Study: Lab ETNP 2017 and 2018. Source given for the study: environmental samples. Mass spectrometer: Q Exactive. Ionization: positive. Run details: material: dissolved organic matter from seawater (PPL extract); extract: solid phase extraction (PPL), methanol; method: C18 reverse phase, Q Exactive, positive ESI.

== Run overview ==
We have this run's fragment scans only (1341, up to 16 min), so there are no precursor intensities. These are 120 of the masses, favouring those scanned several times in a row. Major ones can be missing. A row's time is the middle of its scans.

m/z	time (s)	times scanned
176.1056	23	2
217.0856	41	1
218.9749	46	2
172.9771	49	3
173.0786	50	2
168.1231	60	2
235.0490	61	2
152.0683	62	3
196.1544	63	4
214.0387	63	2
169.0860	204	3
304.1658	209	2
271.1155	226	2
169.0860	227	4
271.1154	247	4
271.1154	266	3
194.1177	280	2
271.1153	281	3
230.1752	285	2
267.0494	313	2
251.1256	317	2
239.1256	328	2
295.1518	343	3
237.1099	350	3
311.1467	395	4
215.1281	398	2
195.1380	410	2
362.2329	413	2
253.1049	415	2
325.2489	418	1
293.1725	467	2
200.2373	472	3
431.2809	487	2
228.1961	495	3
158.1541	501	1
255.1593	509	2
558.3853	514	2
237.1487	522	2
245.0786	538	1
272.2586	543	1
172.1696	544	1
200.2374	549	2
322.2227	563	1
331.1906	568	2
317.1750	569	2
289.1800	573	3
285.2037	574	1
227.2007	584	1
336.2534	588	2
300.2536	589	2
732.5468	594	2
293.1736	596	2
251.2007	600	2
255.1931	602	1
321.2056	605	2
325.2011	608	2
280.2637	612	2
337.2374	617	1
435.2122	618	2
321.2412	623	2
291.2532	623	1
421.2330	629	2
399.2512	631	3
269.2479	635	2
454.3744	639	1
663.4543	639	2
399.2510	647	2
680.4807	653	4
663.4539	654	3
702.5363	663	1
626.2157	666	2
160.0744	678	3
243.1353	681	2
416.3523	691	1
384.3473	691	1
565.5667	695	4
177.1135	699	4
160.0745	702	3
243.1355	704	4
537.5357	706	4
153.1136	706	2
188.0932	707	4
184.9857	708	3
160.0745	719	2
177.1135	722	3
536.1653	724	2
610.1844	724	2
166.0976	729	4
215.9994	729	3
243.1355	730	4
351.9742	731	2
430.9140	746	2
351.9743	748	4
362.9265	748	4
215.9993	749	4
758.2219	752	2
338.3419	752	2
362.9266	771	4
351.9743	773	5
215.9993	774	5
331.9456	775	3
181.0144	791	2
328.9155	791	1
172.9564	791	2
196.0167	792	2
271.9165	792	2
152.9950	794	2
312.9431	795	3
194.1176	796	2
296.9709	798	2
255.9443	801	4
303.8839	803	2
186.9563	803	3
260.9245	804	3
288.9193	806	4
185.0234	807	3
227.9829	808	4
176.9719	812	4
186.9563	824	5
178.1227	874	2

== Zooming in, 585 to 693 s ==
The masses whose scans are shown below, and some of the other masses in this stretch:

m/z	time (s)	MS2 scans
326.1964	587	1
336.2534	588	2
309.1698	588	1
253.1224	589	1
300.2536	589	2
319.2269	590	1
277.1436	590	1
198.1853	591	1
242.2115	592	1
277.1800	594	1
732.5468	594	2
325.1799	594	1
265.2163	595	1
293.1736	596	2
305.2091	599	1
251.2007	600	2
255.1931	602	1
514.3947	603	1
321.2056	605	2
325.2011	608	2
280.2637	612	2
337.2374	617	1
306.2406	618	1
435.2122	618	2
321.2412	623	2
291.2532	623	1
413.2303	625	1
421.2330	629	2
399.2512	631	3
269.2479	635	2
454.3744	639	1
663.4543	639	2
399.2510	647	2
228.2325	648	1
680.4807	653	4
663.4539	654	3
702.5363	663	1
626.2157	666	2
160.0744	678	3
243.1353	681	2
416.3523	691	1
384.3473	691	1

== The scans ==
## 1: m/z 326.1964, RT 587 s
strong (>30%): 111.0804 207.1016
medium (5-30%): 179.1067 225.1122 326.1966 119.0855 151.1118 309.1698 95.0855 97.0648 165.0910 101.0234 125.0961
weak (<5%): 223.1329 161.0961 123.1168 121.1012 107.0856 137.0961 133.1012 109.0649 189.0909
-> Assigned ions: 207.1016 C12H15O3+, 179.1067 C11H15O2+, 111.0804 C7H11O+. Ion formula probably C17H28NO5+. Confidence 0.88.

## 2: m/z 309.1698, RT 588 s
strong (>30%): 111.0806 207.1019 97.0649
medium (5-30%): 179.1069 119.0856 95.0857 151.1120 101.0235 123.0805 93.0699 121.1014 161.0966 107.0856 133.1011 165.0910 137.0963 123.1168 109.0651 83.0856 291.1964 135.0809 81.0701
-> Assigned product ions: 207.1019 C12H15O3+, 179.1069 C11H15O2+, 111.0806 C7H11O+, 97.0649 C6H9O+. The ion is C17H25O5+. Confidence 0.97.

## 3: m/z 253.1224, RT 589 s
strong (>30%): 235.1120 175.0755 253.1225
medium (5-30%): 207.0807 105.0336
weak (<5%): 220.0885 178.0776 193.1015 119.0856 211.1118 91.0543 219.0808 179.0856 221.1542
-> Fragment formulas: 235.1120 C17H15O+, 207.0807 C15H11O+, 175.0755 C11H11O2+, 105.0336 C7H5O+. Ion C17H17O2+, likely [M+H]+ of C17H16O2; structure open. Confidence 0.99.

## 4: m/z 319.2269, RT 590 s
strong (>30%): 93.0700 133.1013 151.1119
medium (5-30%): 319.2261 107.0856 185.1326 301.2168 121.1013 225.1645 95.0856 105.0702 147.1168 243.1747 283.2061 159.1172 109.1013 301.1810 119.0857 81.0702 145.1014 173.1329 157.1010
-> Assigned ions: 301.2168 C20H29O2+, 185.1326 C14H17+, 151.1119 C10H15O+, 133.1013 C10H13+, 107.0856 C8H11+, 93.0700 C7H9+. The ion is C20H31O3+. Confidence 1.00.

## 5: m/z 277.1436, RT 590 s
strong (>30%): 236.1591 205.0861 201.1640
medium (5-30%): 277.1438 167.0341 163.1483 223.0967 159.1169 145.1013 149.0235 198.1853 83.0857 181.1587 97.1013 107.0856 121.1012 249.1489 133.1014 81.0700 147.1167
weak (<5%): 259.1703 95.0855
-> Assigned product ions: 205.0861 C12H13O3+, 167.0341 C8H7O4+, 163.1483 C12H19+. The ion is C16H21O4+. Confidence 0.93.

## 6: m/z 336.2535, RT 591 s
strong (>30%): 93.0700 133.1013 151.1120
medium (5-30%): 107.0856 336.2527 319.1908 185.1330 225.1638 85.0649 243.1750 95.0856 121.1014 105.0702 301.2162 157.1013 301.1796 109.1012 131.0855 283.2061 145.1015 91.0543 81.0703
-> Ion C20H34NO3+, likely [M+NH4]+ of C20H30O3; structure open. Confidence 0.91.

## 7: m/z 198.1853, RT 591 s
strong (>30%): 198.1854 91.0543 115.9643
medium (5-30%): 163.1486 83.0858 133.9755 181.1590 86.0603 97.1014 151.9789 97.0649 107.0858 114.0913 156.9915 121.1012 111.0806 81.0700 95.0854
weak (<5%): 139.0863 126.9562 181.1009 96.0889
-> Peaks explained: 181.1590 C12H21O+, 163.1486 C12H19+, 91.0543 C7H7+, 83.0858 C6H11+. The ion is C12H24NO+. May be an in-source fragment. Confidence 0.99.

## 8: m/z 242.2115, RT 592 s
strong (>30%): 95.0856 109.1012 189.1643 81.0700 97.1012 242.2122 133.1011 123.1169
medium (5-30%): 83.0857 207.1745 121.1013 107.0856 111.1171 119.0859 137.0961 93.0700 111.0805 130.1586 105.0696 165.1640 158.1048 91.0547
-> Assigned product ions: 189.1643 C14H21+, 109.1012 C8H13+, 95.0856 C7H11+, 81.0700 C6H9+. The ion is C14H28NO2+. Confidence 1.00.

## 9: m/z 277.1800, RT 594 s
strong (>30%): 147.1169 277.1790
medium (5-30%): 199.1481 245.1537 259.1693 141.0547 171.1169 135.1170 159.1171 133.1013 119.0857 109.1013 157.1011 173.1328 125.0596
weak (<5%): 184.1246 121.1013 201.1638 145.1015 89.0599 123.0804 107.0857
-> Peaks explained: 199.1481 C15H19+, 147.1169 C11H15+. The ion is C17H25O3+. Confidence 1.00.

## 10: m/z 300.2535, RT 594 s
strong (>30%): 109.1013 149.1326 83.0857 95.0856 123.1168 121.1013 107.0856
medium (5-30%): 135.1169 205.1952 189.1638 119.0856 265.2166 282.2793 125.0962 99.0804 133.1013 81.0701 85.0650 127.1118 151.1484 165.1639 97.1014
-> Assigned product ions: 149.1326 C11H17+, 109.1013 C8H13+, 83.0857 C6H11+. Ion C17H34NO3+, likely [M+NH4]+ of C17H30O3; structure open. Confidence 0.95.

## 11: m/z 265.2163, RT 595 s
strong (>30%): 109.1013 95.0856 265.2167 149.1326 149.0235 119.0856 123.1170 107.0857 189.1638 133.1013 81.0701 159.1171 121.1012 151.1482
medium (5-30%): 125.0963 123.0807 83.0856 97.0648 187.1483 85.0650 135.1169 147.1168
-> The ion is C17H29O2+. Confidence 0.99.

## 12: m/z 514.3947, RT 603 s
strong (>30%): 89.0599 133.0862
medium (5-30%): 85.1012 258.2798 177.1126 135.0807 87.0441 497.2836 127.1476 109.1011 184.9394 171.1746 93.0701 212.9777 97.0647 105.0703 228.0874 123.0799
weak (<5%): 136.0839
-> Fragment formulas: 133.0862 C6H13O3+, 89.0599 C4H9O2+. The ion is C25H56NO9+. Confidence 0.99. Class: Organooxygen compounds.

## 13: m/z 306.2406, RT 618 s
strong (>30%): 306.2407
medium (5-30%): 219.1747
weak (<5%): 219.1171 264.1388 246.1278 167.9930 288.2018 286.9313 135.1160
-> The ion is C17H33NNaO2+. Another ion of the same compound would help confirm this. Confidence 0.98.

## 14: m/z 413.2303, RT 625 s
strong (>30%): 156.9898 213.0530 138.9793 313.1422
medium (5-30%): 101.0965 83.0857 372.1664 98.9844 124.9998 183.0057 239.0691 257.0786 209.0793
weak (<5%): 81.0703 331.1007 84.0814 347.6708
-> Assigned ions: 213.0530 C6H14O6P+, 156.9898 C2H6O6P+. Ion C18H38O8P+, likely [M+H]+ of C18H37O8P; structure open. Confidence 0.94.
Structure candidates for C18H37O8P [M+H]+, most likely first: CCCCOCCOP(=O)(OCCOCCCC)OCC(=O)OCCCC (in silico), p=0.17; other, p=0.83

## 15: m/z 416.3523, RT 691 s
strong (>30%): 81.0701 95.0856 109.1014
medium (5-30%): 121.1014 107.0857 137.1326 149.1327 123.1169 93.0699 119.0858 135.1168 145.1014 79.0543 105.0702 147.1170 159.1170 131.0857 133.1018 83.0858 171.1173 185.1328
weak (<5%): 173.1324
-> Peaks explained: 137.1326 C10H17+, 121.1014 C9H13+, 109.1014 C8H13+, 107.0857 C8H11+, 95.0856 C7H11+, 81.0701 C6H9+. The ion is C27H46NO2+. Confidence 0.97.

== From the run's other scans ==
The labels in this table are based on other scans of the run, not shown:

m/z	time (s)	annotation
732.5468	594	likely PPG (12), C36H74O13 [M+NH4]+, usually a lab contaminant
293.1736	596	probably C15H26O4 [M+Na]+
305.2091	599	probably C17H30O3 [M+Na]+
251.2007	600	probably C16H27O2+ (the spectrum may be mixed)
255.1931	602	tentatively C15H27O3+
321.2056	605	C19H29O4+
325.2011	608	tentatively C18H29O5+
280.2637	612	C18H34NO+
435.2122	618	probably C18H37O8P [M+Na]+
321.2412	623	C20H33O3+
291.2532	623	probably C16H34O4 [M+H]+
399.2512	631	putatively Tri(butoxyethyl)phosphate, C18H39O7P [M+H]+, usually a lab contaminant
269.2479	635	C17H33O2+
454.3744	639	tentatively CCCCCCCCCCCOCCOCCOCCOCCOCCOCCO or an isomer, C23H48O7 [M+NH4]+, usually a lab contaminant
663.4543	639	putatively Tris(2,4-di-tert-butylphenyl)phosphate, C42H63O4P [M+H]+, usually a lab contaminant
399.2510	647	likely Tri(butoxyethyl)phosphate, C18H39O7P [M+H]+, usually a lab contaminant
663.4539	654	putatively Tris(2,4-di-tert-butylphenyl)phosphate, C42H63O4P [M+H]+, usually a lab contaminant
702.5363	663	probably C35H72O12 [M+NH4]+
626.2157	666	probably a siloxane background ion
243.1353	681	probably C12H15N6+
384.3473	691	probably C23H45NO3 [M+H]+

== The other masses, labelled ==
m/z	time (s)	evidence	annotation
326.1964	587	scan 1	tentatively C17H28NO5+
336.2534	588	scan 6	probably C20H30O3 [M+NH4]+
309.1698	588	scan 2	C17H25O5+
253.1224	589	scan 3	probably C17H16O2 [M+H]+
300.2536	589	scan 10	probably C17H30O3 [M+NH4]+
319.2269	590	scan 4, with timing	probably [M+H]+ of the molecule that gives 336.2534 (C20H30O3)
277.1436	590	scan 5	C16H21O4+
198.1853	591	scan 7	C12H24NO+
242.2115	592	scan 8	C14H28NO2+
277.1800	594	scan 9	C17H25O3+
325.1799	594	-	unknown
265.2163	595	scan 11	C17H29O2+
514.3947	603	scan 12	C25H56NO9+
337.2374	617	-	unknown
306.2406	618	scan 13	probably C17H33NNaO2+
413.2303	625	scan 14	probably C18H37O8P [M+H]+
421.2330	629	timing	probably [M+Na]+ of the molecule that gives 399.2512 (putatively Tri(butoxyethyl)phosphate), usually a lab contaminant
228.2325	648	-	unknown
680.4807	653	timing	probably [M+NH4]+ of the molecule that gives 663.4539 (putatively Tris(2,4-di-tert-butylphenyl)phosphate), usually a lab contaminant
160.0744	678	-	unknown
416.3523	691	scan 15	C27H46NO2+

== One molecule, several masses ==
- At 588 s, 2 masses probably come from one molecule, C20H30O3: 336.2534 [M+NH4]+ and 319.2269 [M+H]+.
- At 631 s, 2 masses probably come from one molecule, putatively Tri(butoxyethyl)phosphate (C18H39O7P), usually a lab contaminant: 399.2512 [M+H]+ and 421.2330 [M+Na]+.
- At 654 s, 2 masses probably come from one molecule, putatively Tris(2,4-di-tert-butylphenyl)phosphate (C42H63O4P), usually a lab contaminant: 663.4539 [M+H]+ and 680.4807 [M+NH4]+.